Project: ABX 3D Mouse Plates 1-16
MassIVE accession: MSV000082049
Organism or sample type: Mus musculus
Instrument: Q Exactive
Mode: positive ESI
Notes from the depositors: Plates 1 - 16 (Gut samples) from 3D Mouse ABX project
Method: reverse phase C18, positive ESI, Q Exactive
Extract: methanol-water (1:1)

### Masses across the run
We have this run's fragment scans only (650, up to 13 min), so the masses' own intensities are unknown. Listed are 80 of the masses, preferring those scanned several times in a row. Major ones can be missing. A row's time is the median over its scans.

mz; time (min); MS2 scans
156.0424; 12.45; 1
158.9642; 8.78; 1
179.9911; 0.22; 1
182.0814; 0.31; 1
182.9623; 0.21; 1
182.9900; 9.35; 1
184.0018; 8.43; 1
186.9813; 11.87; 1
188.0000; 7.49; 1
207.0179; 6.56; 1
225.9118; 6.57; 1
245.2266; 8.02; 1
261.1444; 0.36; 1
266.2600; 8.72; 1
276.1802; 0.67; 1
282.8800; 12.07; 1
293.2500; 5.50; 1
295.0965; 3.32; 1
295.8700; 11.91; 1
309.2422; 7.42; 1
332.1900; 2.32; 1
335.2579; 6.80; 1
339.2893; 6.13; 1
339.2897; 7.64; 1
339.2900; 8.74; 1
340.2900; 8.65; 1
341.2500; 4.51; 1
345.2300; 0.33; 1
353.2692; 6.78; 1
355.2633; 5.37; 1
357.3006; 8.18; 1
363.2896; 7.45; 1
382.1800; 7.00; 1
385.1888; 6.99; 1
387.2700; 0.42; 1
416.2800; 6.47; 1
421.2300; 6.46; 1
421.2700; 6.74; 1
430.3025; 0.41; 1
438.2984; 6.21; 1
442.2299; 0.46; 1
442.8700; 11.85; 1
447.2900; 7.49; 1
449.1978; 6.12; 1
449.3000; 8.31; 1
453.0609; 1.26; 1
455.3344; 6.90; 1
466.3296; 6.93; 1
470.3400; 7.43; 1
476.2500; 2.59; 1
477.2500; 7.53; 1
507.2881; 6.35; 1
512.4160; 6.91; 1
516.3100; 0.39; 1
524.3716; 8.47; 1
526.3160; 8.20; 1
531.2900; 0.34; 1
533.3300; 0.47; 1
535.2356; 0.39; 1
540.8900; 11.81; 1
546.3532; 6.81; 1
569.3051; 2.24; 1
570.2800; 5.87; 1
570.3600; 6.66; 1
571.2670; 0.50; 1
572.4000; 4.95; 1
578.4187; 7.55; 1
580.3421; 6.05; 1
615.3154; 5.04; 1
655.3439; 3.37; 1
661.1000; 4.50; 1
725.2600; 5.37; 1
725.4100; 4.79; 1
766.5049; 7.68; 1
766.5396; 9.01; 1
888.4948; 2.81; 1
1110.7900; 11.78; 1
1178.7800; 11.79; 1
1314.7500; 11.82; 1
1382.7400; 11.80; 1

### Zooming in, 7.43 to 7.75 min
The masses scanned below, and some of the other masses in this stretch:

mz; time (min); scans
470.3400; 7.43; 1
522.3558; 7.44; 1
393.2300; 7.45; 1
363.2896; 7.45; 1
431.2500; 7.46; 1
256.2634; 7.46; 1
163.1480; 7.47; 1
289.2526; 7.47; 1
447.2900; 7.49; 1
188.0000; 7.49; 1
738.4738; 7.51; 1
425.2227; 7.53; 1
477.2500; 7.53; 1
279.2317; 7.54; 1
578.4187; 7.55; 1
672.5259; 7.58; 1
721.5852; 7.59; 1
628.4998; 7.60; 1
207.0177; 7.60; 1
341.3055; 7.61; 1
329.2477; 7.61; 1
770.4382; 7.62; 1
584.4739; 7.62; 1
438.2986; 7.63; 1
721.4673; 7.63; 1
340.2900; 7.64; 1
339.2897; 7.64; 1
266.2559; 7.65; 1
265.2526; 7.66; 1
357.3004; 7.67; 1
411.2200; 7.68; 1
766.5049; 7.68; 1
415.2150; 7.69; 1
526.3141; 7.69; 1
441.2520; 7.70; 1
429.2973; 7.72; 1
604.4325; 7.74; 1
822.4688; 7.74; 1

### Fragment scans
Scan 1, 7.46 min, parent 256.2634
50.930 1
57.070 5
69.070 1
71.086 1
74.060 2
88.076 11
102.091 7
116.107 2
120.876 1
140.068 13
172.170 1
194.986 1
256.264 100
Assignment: Palmitamide, CCCCCCCCCCCCCCCC(N)=O or a close isomer (C16H33NO, [M+H]+). Likely class: Fatty Acyls.
Assigned peaks: m/z 57.070 C4H9+ | m/z 69.070 C5H9+ | m/z 71.086 C5H11+ | m/z 74.060 C3H8NO+ | m/z 88.076 C4H10NO+ | m/z 102.091 C5H12NO+ | m/z 116.107 C6H14NO+ | m/z 172.170 C10H22NO+ (C6H12 lost) | m/z 256.264 precursor

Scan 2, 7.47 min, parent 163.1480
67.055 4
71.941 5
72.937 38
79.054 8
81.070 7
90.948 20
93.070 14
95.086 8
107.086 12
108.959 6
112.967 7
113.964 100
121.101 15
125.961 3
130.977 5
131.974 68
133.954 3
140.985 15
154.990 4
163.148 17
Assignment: The ion is C12H19+. This scan alone may not settle the call. Much of the strong signal is not assigned to this ion.

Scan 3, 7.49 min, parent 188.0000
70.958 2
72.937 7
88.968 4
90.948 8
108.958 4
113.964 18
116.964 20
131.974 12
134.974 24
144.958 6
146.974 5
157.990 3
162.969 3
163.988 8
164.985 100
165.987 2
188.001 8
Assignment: Reads as inorganic or metal-containing ion.

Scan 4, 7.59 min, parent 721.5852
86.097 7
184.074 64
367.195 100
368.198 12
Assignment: Best ion formula, uncertain: C39H82N2O7P+.

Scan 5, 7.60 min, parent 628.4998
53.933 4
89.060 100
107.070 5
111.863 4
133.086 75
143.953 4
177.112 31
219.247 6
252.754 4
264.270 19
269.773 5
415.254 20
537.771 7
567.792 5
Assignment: [M+NH4]+ of C32H66O10; a weak lead is CCCCCCCCCCCCCCOCCOCCOCCOCCOCCOCCOCCOCCOCCO or something close to it. Likely class: Organooxygen compounds.
Assigned peaks: m/z 89.060 C4H9O2+ | m/z 107.070 C4H11O3+ | m/z 133.086 C6H13O3+ | m/z 177.112 C8H17O4+ | m/z 264.270 C18H34N+ | m/z 415.254 C18H39O10+

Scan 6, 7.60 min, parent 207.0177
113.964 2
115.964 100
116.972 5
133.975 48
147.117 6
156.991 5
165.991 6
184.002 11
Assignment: Reads as inorganic or metal-containing ion. This scan alone may not settle the call.

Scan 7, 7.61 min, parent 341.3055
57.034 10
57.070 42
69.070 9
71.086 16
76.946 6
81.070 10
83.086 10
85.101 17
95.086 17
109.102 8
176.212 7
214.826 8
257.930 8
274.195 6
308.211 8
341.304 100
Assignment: Likely the lipid MG 18:0 (C21H42O4, [M+H-H2O]+).
Assigned peaks: m/z 57.034 C3H5O+ | m/z 57.070 C4H9+ | m/z 69.070 C5H9+ | m/z 71.086 C5H11+ | m/z 81.070 C6H9+ | m/z 83.086 C6H11+ | m/z 85.101 C6H13+ | m/z 95.086 C7H11+ | m/z 109.102 C8H13+ | m/z 341.304 precursor

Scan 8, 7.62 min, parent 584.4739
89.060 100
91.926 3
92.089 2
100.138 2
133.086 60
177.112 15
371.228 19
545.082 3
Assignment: [M+NH4]+ of C30H62O9; a weak lead is CCCCCCCCCCCCCCOCCOCCOCCOCCOCCOCCOCCOCCO or something close to it. Likely class: Organooxygen compounds.
Assigned peaks: m/z 89.060 C4H9O2+ | m/z 133.086 C6H13O3+ | m/z 177.112 C8H17O4+ | m/z 371.228 C16H35O9+

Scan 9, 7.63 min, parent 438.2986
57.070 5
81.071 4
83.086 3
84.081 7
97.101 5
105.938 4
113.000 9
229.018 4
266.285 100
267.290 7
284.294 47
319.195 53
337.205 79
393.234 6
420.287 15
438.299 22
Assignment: Likely the lipid LPE O-16:1 (C21H44NO6P, [M+H]+).
Assigned peaks: m/z 57.070 C4H9+ | m/z 81.071 C6H9+ | m/z 84.081 C5H10N+ | m/z 97.101 C7H13+ | m/z 113.000 CH6O4P+ | m/z 266.285 C18H36N+ | m/z 284.294 C18H38NO+ | m/z 420.287 C21H43NO5P+ (H2O lost) | m/z 438.299 precursor

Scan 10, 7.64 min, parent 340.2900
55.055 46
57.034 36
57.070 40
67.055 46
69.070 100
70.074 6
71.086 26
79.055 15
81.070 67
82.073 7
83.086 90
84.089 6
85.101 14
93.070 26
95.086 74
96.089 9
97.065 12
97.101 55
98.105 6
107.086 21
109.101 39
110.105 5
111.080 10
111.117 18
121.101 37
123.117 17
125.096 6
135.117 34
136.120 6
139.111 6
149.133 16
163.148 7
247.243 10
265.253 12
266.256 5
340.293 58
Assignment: Low-mass fragments fit 135.117 C10H15+, 123.117 C9H15+, 121.101 C9H13+, 111.117 C8H15+, 111.080 C7H11O+, 109.101 C8H13+, 107.086 C8H11+, 97.101 C7H13+, 97.065 C6H9O+, 95.086 C7H11+, 93.070 C7H9+, 85.101 C6H13+, 83.086 C6H11+, 81.070 C6H9+, 79.055 C6H7+, 71.086 C5H11+, 69.070 C5H9+, 67.055 C5H7+, 57.070 C4H9+, 57.034 C3H5O+, 55.055 C4H7+.

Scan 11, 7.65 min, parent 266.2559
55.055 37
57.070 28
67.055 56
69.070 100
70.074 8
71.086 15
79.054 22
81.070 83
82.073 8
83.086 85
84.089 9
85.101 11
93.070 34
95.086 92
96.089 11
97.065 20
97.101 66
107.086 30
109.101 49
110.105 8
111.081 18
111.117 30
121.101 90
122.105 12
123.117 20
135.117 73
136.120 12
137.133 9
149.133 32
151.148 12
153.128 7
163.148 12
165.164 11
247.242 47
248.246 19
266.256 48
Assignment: A weak lead: FA 18:1, C18H34O2, [M+H-H2O]+. What was isolated is the M+1 isotope of that ion.

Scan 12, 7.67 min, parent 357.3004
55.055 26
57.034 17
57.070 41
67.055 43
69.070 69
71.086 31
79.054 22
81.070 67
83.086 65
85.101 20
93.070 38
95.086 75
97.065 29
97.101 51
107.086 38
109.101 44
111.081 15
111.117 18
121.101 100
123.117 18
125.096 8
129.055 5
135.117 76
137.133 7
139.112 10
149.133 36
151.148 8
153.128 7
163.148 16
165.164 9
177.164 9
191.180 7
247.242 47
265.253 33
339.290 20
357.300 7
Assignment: A weak lead: MG 18:1, C21H40O4, [M+H]+.
Assigned peaks: m/z 55.055 C4H7+ | m/z 57.034 C3H5O+ | m/z 57.070 C4H9+ | m/z 67.055 C5H7+ | m/z 69.070 C5H9+ | m/z 71.086 C5H11+ | m/z 79.054 C6H7+ | m/z 81.070 C6H9+ | m/z 83.086 C6H11+ | m/z 85.101 C6H13+ | m/z 93.070 C7H9+ | m/z 95.086 C7H11+ | m/z 97.065 C6H9O+ | m/z 97.101 C7H13+ | m/z 107.086 C8H11+ | m/z 109.101 C8H13+ | m/z 111.081 C7H11O+ | m/z 111.117 C8H15+ | m/z 121.101 C9H13+ | m/z 123.117 C9H15+ | m/z 125.096 C8H13O+ | m/z 129.055 C6H9O3+ | m/z 135.117 C10H15+ | m/z 137.133 C10H17+ | m/z 139.112 C9H15O+ | m/z 149.133 C11H17+ | m/z 151.148 C11H19+ | m/z 153.128 C10H17O+ | m/z 163.148 C12H19+ | m/z 165.164 C12H21+ | m/z 177.164 C13H21+ | m/z 191.180 C14H23+ | m/z 247.242 C18H31+ | m/z 265.253 C18H33O+ (C3H8O3 lost) | m/z 339.290 C21H39O3+ (H2O lost) | m/z 357.300 precursor

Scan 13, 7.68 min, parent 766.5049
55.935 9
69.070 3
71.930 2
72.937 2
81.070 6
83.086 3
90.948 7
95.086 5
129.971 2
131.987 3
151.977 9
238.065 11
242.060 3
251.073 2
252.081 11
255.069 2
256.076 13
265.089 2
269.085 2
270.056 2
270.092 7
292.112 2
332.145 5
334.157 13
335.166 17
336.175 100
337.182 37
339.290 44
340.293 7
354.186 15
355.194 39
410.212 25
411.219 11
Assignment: Low-mass fragments fit 95.086 C7H11+, 81.070 C6H9+.

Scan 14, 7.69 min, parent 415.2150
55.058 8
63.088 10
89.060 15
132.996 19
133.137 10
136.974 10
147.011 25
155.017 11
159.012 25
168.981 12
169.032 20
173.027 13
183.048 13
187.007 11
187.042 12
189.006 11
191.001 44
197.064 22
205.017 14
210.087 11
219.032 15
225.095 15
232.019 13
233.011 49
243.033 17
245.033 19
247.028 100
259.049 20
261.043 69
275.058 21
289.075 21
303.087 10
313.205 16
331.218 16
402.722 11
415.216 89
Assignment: Likely calcium adduct ion: CaC15H39N2O6S+.

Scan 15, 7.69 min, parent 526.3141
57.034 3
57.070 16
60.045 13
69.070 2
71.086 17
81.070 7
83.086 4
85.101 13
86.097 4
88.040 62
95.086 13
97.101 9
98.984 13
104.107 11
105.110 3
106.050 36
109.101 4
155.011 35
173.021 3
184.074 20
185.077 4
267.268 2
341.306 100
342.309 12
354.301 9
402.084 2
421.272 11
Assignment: A weak lead: LPS 18:0, C24H48NO9P, [M+H]+.
Assigned peaks: m/z 57.070 C4H9+ | m/z 60.045 C2H6NO+ | m/z 71.086 C5H11+ | m/z 81.070 C6H9+ | m/z 85.101 C6H13+ | m/z 88.040 C3H6NO2+ | m/z 95.086 C7H11+ | m/z 97.101 C7H13+ | m/z 98.984 H4O4P+ | m/z 104.107 C5H14NO+ | m/z 106.050 C3H8NO3+ | m/z 155.011 C3H8O5P+ | m/z 184.074 C5H15NO4P+ | m/z 341.306 C21H41O3+ | m/z 354.301 C21H40NO3+ | m/z 421.272 C21H42O6P+

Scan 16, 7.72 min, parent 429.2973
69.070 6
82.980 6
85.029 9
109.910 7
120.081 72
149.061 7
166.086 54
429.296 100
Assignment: Low-mass fragments fit 120.081 C8H10N+, 85.029 C4H5O2+, 69.070 C5H9+. Formula candidates: C22H41N2O6+ 0.11.

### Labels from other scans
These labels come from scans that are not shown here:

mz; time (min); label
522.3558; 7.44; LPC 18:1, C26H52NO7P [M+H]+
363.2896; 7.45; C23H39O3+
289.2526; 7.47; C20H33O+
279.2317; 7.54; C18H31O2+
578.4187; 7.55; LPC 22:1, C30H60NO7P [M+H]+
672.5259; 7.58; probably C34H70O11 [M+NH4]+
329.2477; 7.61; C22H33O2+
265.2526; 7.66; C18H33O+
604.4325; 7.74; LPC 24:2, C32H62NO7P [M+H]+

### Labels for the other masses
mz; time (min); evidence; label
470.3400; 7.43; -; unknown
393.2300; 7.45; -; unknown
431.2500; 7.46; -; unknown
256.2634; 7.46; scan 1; Palmitamide or an isomer, C16H33NO [M+H]+, usually a lab contaminant
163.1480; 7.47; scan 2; probably C12H19+ (the spectrum may be mixed)
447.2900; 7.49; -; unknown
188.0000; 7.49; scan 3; probably an inorganic or metal-containing ion
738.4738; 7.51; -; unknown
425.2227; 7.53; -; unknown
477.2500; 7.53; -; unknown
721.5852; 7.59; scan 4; tentatively C39H82N2O7P+
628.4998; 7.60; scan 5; tentatively CCCCCCCCCCCCCCOCCOCCOCCOCCOCCOCCOCCOCCOCCO or an isomer, C32H66O10 [M+NH4]+, usually a lab contaminant
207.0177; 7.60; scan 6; probably an inorganic or metal-containing ion
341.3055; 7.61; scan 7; likely MG 18:0, C21H42O4 [M+H-H2O]+
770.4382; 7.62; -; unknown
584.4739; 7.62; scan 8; tentatively CCCCCCCCCCCCCCOCCOCCOCCOCCOCCOCCOCCOCCO or an isomer, C30H62O9 [M+NH4]+, usually a lab contaminant
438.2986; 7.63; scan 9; likely LPE O-16:1, C21H44NO6P [M+H]+
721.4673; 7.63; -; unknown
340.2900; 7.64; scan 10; unknown
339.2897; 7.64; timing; probably [M+H-H2O]+ of the molecule that gives 357.3004 (tentatively MG 18:1)
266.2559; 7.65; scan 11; perhaps an isotope peak of C18H33O+
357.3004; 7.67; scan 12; tentatively MG 18:1, C21H40O4 [M+H]+
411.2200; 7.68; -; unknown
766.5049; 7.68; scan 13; unknown
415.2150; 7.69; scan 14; probably a calcium adduct ion
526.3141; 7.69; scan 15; tentatively LPS 18:0, C24H48NO9P [M+H]+
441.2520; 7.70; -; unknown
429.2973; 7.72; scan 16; unknown
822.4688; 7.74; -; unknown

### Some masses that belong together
- At 7.67 min, 2 masses probably come from one molecule, tentatively MG 18:1 (C21H40O4): 357.3004 [M+H]+ and 339.2897 [M+H-H2O]+.